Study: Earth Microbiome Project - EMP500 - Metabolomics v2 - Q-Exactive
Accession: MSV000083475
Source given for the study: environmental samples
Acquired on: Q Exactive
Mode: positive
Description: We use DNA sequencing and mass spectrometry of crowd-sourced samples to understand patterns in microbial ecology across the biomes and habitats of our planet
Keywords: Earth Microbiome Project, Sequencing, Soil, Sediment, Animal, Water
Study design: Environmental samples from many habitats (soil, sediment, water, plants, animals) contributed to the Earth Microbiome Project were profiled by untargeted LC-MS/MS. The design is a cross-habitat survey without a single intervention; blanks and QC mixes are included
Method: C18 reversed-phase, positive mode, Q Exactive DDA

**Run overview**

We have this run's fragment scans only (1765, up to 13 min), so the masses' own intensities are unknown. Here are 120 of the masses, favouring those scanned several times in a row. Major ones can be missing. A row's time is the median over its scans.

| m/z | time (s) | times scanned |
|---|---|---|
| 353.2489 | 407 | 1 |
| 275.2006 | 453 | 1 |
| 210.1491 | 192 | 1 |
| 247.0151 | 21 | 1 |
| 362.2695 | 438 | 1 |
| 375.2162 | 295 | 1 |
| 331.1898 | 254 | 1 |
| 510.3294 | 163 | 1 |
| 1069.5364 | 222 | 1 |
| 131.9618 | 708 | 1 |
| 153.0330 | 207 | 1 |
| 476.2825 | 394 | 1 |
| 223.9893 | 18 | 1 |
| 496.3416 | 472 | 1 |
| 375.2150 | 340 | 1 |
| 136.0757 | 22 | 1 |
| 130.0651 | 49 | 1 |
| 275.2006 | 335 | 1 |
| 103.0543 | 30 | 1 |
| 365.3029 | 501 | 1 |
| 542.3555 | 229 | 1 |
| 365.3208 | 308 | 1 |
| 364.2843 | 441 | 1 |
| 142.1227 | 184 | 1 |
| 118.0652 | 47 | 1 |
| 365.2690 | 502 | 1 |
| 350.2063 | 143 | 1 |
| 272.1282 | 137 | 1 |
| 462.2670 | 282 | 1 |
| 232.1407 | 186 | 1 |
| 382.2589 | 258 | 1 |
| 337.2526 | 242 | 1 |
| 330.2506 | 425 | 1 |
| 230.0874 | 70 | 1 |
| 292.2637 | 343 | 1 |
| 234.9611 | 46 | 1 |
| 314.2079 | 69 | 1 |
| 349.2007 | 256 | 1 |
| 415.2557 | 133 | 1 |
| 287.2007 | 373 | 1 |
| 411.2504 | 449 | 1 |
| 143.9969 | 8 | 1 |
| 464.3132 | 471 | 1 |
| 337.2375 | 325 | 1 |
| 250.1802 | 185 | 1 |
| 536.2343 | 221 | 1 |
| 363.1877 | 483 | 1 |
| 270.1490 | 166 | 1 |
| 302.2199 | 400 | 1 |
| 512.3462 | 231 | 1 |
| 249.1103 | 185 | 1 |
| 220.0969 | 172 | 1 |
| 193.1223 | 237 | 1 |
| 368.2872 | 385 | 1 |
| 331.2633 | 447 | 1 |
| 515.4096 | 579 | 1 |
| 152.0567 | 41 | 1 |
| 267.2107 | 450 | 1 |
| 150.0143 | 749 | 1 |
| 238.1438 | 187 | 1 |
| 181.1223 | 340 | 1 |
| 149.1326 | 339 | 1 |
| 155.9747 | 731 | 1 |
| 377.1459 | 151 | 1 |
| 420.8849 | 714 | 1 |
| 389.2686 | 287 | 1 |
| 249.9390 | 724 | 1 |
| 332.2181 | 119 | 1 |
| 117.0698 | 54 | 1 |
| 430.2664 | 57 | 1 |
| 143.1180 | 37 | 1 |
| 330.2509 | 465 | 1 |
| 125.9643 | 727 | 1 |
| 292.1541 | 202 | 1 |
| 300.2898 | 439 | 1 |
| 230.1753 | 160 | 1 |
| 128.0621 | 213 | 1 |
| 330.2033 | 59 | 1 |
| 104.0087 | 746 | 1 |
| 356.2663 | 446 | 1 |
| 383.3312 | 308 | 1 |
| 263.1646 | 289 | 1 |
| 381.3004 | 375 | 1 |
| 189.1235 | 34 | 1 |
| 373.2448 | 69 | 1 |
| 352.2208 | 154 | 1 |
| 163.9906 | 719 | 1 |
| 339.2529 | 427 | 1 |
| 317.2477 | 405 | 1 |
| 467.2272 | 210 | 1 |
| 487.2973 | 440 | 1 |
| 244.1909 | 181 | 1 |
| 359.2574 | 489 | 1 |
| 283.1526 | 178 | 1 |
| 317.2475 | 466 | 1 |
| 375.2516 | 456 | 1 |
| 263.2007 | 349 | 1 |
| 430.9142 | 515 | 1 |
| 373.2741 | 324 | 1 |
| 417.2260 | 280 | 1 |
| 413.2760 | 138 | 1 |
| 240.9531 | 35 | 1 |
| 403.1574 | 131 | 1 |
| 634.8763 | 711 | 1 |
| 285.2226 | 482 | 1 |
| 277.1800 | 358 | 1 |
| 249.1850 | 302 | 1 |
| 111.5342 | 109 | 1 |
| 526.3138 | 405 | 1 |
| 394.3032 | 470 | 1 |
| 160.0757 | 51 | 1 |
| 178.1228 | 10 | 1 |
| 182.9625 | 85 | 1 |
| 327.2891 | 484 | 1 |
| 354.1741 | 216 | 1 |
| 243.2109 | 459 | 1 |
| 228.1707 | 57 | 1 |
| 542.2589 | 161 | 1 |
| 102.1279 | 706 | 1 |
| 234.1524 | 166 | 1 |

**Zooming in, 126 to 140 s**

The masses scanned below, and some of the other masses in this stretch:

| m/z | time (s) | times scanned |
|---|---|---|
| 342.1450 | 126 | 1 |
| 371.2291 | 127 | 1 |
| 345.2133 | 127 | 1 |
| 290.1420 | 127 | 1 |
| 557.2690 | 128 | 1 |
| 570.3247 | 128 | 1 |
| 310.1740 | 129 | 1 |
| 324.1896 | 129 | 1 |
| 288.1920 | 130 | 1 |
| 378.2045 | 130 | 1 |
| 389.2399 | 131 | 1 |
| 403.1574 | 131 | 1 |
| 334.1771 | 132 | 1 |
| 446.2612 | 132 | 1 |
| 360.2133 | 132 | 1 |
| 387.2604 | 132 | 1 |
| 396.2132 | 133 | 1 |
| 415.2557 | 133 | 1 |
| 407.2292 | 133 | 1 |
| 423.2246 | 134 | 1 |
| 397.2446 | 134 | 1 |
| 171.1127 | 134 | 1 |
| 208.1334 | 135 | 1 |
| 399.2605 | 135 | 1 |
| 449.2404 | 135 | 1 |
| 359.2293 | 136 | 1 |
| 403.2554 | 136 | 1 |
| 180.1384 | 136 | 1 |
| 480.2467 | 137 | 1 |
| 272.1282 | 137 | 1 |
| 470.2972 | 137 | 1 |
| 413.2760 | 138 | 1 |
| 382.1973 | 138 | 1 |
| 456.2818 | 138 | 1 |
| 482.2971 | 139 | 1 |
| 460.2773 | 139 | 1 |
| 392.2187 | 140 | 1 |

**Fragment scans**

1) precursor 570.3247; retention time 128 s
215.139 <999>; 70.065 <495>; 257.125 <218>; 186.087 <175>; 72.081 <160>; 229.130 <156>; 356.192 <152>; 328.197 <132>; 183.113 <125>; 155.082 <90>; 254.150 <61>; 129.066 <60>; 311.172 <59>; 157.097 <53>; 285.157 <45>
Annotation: Likely formula C25H43N7O8 ([M+H]+, ion C25H44N7O8+). Class: Polypeptides.
Chance of each structure for C25H43N7O8 [M+H]+: CC(N)C(=O)NCC(=O)NCC(=O)NC(C)C(=O)NC(C(=O)N1CCCC1C(=O)NC(C(=O)O)C(C)C)C(C)C (in silico): 0.07 | CC(NC(=O)CN)C(=O)NCC(=O)NC(C)C(=O)NC(C(=O)N1CCCC1C(=O)NC(C(=O)O)C(C)C)C(C)C (in silico): 0.03 | something else: 0.90
Assigned peaks: 70.065 C4H8N+ | 72.081 C4H10N+ | 129.066 C5H9N2O2+ | 155.082 C7H11N2O2+ | 157.097 C7H13N2O2+ | 183.113 C9H15N2O2+ | 186.087 C7H12N3O3+ | 215.139 C10H19N2O3+ | 229.130 C9H17N4O3+ | 254.150 C12H20N3O3+ | 257.125 C10H17N4O4+ | 311.172 C14H23N4O4+ | 356.192 C15H26N5O5+

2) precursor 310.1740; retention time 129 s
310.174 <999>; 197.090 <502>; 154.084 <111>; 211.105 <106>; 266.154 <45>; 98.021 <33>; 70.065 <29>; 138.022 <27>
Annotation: Likely formula C13H25N3O4 ([M+Na]+, ion C13H25N3NaO4+).
Chance of each structure for C13H25N3O4 [M+Na]+: Ile-Gly-Val, CCC(C)C(N)C(=O)NCC(=O)NC(C(=O)O)C(C)C: 0.15 | something else: 0.85
Assigned peaks: 70.065 C4H8N+ | 98.021 C2H5NNaO2+ | 154.084 C6H13NNaO2+ | 197.090 C7H14N2NaO3+ | 211.105 C8H16N2NaO3+ loss of C5H9NO | 310.174 precursor

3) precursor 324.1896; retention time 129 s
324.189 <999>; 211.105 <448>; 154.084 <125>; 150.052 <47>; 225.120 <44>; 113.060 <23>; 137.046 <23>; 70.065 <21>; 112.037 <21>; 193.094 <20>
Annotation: Likely formula C14H27N3O4 ([M+Na]+, ion C14H27N3NaO4+).
Assigned peaks: 70.065 C4H8N+ | 112.037 C3H7NNaO2+ | 113.060 C6H9O2+ | 150.052 C6H9NNaO2+ | 154.084 C6H13NNaO2+ | 193.094 C8H14N2NaO2+ | 211.105 C8H16N2NaO3+ | 225.120 C9H18N2NaO3+ loss of C5H9NO | 324.189 precursor

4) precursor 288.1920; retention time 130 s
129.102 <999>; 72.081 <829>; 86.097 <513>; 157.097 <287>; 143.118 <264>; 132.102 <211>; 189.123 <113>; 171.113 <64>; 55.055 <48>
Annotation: Comes out with scan 2, and together they fit one molecule, C13H25N3O4, as [M+Na]+ there and [M+H]+ here. So this ion is probably C13H26N3O4+.
Chance of each structure for C13H25N3O4 [M+H]+: Gly-Val-Leu, CC(C)CC(NC(=O)C(NC(=O)CN)C(C)C)C(=O)O: 0.32 | Gly-Val-Ile, CCC(C)C(NC(=O)C(NC(=O)CN)C(C)C)C(=O)O: 0.07 | something else: 0.61
Assigned peaks: 55.055 C4H7+ | 72.081 C4H10N+ | 86.097 C5H12N+ | 129.102 C6H13N2O+ | 132.102 C6H14NO2+ | 143.118 C7H15N2O+ | 157.097 C7H13N2O2+ | 171.113 C8H15N2O2+ | 189.123 C8H17N2O3+ loss of C5H9NO

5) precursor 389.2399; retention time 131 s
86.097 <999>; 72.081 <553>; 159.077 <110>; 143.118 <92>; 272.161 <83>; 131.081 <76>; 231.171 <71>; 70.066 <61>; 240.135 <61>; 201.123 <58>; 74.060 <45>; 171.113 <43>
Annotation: Likely formula C17H32N4O6 ([M+H]+, ion C17H33N4O6+). Class: Polypeptides.
Assigned peaks: 70.066 C4H8N+ | 72.081 C4H10N+ | 74.060 C3H8NO+ | 86.097 C5H12N+ | 143.118 C7H15N2O+ | 159.077 C6H11N2O3+ | 171.113 C8H15N2O2+ | 201.123 C9H17N2O3+ | 231.171 C11H23N2O3+ | 240.135 C11H18N3O3+ | 272.161 C12H22N3O4+

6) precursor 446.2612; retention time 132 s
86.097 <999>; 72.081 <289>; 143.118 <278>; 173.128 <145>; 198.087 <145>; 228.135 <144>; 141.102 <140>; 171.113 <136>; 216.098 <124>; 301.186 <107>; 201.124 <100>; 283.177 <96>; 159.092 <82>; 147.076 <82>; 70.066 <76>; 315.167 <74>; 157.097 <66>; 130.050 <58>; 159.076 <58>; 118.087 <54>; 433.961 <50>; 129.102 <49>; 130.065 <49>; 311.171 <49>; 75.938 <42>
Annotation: Best ion formula, uncertain: C19H36N5O7+.
Assigned peaks: 70.066 C4H8N+ | 72.081 C4H10N+ | 86.097 C5H12N+ | 118.087 C5H12NO2+ | 129.102 C6H13N2O+ | 130.050 C5H8NO3+ | 130.065 C9H8N+ | 141.102 C7H13N2O+ | 143.118 C7H15N2O+ | 147.076 C5H11N2O3+ | 157.097 C7H13N2O2+ | 159.076 C6H11N2O3+ | 159.092 C10H11N2+ | 171.113 C8H15N2O2+ | 173.128 C8H17N2O2+ | 198.087 C8H12N3O3+ | 201.124 C9H17N2O3+ | 216.098 C8H14N3O4+ | 228.135 C10H18N3O3+ | 283.177 C13H23N4O3+ | 301.186 C13H25N4O4+ | 311.171 C14H23N4O4+

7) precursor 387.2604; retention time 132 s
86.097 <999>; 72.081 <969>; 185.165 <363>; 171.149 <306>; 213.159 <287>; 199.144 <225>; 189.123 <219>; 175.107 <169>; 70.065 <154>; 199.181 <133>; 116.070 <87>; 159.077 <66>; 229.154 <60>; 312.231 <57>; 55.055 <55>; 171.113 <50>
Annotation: Likely formula C18H34N4O5 ([M+H]+, ion C18H35N4O5+). Class: Polypeptides.
Assigned peaks: 55.055 C4H7+ | 70.065 C4H8N+ | 72.081 C4H10N+ | 86.097 C5H12N+ | 116.070 C5H10NO2+ | 159.077 C6H11N2O3+ | 171.113 C8H15N2O2+ | 171.149 C9H19N2O+ | 175.107 C7H15N2O3+ | 185.165 C10H21N2O+ | 189.123 C8H17N2O3+ | 199.144 C10H19N2O2+ | 199.181 C11H23N2O+ | 213.159 C11H21N2O2+ | 229.154 C11H21N2O3+

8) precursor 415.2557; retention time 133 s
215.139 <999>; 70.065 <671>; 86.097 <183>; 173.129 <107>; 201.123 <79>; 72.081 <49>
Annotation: Likely formula C19H34N4O6 ([M+H]+, ion C19H35N4O6+). Class: Polypeptides.
Chance of each structure for C19H34N4O6 [M+H]+: CCC(C)C(NC(=O)C(N)CO)C(=O)N1CCCC1C(=O)NC(C(=O)O)C(C)C (in silico): 0.08 | CC(C)CC(NC(=O)C(N)CO)C(=O)N1CCCC1C(=O)NC(C(=O)O)C(C)C (in silico): 0.04 | something else: 0.88
Assigned peaks: 70.065 C4H8N+ | 72.081 C4H10N+ | 86.097 C5H12N+ | 173.129 C8H17N2O2+ | 201.123 C9H17N2O3+ | 215.139 C10H19N2O3+

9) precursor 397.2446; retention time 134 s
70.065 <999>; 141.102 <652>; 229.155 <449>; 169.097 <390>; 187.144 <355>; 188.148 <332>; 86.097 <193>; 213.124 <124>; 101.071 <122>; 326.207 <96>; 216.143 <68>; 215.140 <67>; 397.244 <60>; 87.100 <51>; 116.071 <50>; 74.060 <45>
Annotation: Likely formula C19H32N4O5 ([M+H]+, ion C19H33N4O5+). Class: Polypeptides.
Assigned peaks: 70.065 C4H8N+ | 74.060 C3H8NO+ | 86.097 C5H12N+ | 101.071 C4H9N2O+ | 116.071 C5H10NO2+ | 141.102 C7H13N2O+ | 169.097 C8H13N2O2+ | 187.144 C9H19N2O2+ | 213.124 C10H17N2O3+ | 229.155 C11H21N2O3+ | 326.207 C16H28N3O4+ loss of C3H5NO | 397.244 precursor

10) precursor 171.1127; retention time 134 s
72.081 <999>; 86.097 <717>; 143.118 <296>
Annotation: Composition C8H15N2O2+; not identified further. Possibly formed in the source.
Assigned peaks: 72.081 C4H10N+ loss of C4H5NO2 | 86.097 C5H12N+ loss of C3H3NO2 | 143.118 C7H15N2O+ loss of CO

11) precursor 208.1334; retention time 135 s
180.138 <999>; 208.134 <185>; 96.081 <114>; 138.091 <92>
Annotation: Composition C12H18NO2+; not identified further.
Assigned peaks: 96.081 C6H10N+ | 138.091 C8H12NO+ loss of C4H6O | 180.138 C11H18NO+ loss of CO | 208.134 precursor

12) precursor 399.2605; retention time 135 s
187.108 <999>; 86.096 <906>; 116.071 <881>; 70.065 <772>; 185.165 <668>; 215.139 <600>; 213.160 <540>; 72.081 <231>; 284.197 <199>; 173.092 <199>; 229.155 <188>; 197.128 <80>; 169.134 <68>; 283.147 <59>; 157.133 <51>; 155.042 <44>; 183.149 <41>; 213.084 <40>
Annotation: Likely formula C19H34N4O5 ([M+H]+, ion C19H35N4O5+). Class: Polypeptides.
Chance of each structure for C19H34N4O5 [M+H]+: CCC(C)C(N)C(=O)NC(C(=O)NC(C)C(=O)N1CCCC1C(=O)O)C(C)C (in silico): 0.06 | CC(C)CC(N)C(=O)NC(C(=O)NC(C)C(=O)N1CCCC1C(=O)O)C(C)C (in silico): 0.06 | something else: 0.88
Assigned peaks: 70.065 C4H8N+ | 72.081 C4H10N+ | 86.096 C5H12N+ | 116.071 C5H10NO2+ | 157.133 C8H17N2O+ | 169.134 C9H17N2O+ | 173.092 C7H13N2O3+ | 183.149 C10H19N2O+ | 185.165 C10H21N2O+ | 187.108 C8H15N2O3+ | 197.128 C10H17N2O2+ | 213.160 C11H21N2O2+ | 215.139 C10H19N2O3+ | 229.155 C11H21N2O3+ | 284.197 C14H26N3O3+

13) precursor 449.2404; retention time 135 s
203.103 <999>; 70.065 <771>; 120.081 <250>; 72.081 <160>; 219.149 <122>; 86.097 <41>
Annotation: Likely formula C22H32N4O6 ([M+H]+, ion C22H33N4O6+). Class: Polypeptides.
Chance of each structure for C22H32N4O6 [M+H]+: CC(C)C(N)C(=O)NC(Cc1ccccc1)C(=O)N1CCCC1C(=O)NC(CO)C(=O)O (in silico): 0.21 | something else: 0.79
Assigned peaks: 70.065 C4H8N+ | 72.081 C4H10N+ | 86.097 C5H12N+ | 120.081 C8H10N+ | 203.103 C8H15N2O4+ | 219.149 C13H19N2O+

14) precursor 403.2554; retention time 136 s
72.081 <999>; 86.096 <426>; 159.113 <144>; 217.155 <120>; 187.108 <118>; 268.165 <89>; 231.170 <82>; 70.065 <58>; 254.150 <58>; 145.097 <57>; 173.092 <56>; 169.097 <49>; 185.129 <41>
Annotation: Likely formula C18H34N4O6 ([M+H]+, ion C18H35N4O6+).
Assigned peaks: 70.065 C4H8N+ | 72.081 C4H10N+ | 86.096 C5H12N+ | 145.097 C6H13N2O2+ | 159.113 C7H15N2O2+ | 169.097 C8H13N2O2+ | 173.092 C7H13N2O3+ | 185.129 C9H17N2O2+ | 187.108 C8H15N2O3+ | 217.155 C10H21N2O3+ | 231.170 C11H23N2O3+ | 254.150 C12H20N3O3+ | 268.165 C13H22N3O3+

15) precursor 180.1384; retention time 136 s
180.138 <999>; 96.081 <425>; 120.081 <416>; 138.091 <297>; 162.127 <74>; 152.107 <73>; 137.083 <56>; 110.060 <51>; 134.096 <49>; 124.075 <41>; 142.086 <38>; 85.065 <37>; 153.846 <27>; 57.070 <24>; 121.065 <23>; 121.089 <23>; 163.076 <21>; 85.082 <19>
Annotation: Composition C11H18NO+; not identified further.
Assigned peaks: 57.070 C4H9+ | 85.065 C5H9O+ loss of C6H9N | 96.081 C6H10N+ loss of C5H8O | 110.060 C6H8NO+ loss of C5H10 | 120.081 C8H10N+ loss of C3H8O | 121.065 C8H9O+ loss of C3H9N | 124.075 C7H10NO+ loss of C4H8 | 134.096 C9H12N+ loss of C2H6O | 137.083 C8H11NO+• | 138.091 C8H12NO+ loss of C3H6 | 152.107 C9H14NO+ loss of C2H4 | 162.127 C11H16N+ loss of H2O | 180.138 precursor

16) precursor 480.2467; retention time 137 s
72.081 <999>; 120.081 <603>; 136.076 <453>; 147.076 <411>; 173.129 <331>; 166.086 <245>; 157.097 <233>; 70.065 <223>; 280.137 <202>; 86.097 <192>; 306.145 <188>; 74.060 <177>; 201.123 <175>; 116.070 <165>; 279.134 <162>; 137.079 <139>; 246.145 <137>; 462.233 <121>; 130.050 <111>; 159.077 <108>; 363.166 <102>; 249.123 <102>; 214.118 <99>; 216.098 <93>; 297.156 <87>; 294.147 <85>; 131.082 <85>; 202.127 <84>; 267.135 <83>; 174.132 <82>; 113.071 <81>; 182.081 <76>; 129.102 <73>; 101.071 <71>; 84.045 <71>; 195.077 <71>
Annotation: Fragments with one fitting formula: 173.129 C8H17N2O2+, 166.086 C9H12NO2+, 159.077 C6H11N2O3+, 157.097 C7H13N2O2+, 147.076 C5H11N2O3+, 136.076 C8H10NO+, 120.081 C8H10N+, 116.070 C5H10NO2+, 113.071 C5H9N2O+, 101.071 C4H9N2O+, 86.097 C5H12N+, 84.045 C4H6NO+, 74.060 C3H8NO+, 72.081 C4H10N+, 70.065 C4H8N+.

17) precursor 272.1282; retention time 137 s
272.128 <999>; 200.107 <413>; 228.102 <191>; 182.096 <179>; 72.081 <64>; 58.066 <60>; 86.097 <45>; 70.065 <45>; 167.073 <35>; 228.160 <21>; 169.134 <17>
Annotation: Likely formula C16H17NO3 ([M+H]+, ion C16H18NO3+).
Chance of each structure for C16H17NO3 [M+H]+: 2-hydroxyethyl 1,2,3,4-tetrahydroacridine-9-carboxylate, O=C(OCCO)c1c2c(nc3ccccc13)CCCC2: 0.17 | something else: 0.83
Assigned peaks: 58.066 C3H8N+ | 70.065 C4H8N+ | 72.081 C4H10N+ | 86.097 C5H12N+ | 182.096 C13H12N+ loss of C3H6O3 | 200.107 C13H14NO+ loss of C3H4O2 | 228.102 C14H14NO2+ loss of C2H4O | 272.128 precursor

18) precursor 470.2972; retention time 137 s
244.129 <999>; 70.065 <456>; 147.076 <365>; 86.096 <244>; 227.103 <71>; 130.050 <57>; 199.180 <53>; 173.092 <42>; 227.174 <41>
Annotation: Composition C22H40N5O6+; not identified further. Class: Polypeptides.
Assigned peaks: 70.065 C4H8N+ | 86.096 C5H12N+ | 130.050 C5H8NO3+ | 147.076 C5H11N2O3+ | 173.092 C7H13N2O3+ | 199.180 C11H23N2O+ | 227.103 C10H15N2O4+ | 244.129 C10H18N3O4+

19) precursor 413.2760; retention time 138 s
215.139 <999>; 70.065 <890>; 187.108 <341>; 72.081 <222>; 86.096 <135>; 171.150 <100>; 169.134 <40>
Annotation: Likely formula C20H36N4O5 ([M+H]+, ion C20H37N4O5+). Class: Polypeptides.
Chance of each structure for C20H36N4O5 [M+H]+: CC(C)C(N)C(=O)NC(C(=O)N1CCCC1C(=O)NC(C(=O)O)C(C)C)C(C)C (in silico): 0.06 | CCC(C)C(NC(=O)C(N)CC(C)C)C(=O)N1CCCC1C(=O)NC(C)C(=O)O: 0.04 | something else: 0.90
Assigned peaks: 70.065 C4H8N+ | 72.081 C4H10N+ | 86.096 C5H12N+ | 169.134 C9H17N2O+ | 171.150 C9H19N2O+ | 187.108 C8H15N2O3+ | 215.139 C10H19N2O3+

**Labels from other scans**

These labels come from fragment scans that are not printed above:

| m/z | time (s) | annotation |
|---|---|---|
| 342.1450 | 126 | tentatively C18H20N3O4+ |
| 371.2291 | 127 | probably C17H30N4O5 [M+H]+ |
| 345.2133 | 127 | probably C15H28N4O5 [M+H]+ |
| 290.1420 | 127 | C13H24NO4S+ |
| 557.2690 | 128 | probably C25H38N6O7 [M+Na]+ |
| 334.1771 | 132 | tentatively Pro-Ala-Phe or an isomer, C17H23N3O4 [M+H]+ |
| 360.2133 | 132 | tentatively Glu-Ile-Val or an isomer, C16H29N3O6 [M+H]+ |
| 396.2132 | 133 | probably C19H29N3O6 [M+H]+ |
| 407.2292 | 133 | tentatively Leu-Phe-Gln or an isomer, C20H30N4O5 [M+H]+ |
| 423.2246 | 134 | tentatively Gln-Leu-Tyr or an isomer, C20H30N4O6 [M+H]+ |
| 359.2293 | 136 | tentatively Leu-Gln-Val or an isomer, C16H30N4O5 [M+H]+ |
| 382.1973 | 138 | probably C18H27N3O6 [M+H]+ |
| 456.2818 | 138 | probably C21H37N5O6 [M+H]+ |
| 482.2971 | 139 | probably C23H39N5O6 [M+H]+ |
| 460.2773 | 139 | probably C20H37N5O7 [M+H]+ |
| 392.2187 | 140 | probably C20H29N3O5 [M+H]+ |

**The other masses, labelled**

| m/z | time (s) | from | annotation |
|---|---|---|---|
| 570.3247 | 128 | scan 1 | probably C25H43N7O8 [M+H]+ |
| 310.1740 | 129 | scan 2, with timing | probably [M+Na]+ of the molecule that gives 288.1920 (C13H25N3O4) |
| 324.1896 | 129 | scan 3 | probably C14H27N3O4 [M+Na]+ |
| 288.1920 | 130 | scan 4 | probably C13H25N3O4 [M+H]+ |
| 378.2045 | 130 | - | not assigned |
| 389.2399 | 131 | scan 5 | probably C17H32N4O6 [M+H]+ |
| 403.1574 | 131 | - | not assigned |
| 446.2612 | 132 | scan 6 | tentatively C19H36N5O7+ |
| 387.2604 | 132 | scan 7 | probably C18H34N4O5 [M+H]+ |
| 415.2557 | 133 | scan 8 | probably C19H34N4O6 [M+H]+ |
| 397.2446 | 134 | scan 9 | probably C19H32N4O5 [M+H]+ |
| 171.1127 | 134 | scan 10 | C8H15N2O2+ |
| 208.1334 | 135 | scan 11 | C12H18NO2+ |
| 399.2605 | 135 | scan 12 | probably C19H34N4O5 [M+H]+ |
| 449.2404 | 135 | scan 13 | probably C22H32N4O6 [M+H]+ |
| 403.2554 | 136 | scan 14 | probably C18H34N4O6 [M+H]+ |
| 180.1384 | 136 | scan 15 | C11H18NO+ |
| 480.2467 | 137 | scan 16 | not assigned |
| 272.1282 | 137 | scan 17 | probably C16H17NO3 [M+H]+ |
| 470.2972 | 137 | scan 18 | C22H40N5O6+ |
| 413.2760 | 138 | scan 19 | probably C20H36N4O5 [M+H]+ |

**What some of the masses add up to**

- At 130 s, 2 masses probably come from one molecule, C13H25N3O4: 288.1920 [M+H]+ and 310.1740 [M+Na]+.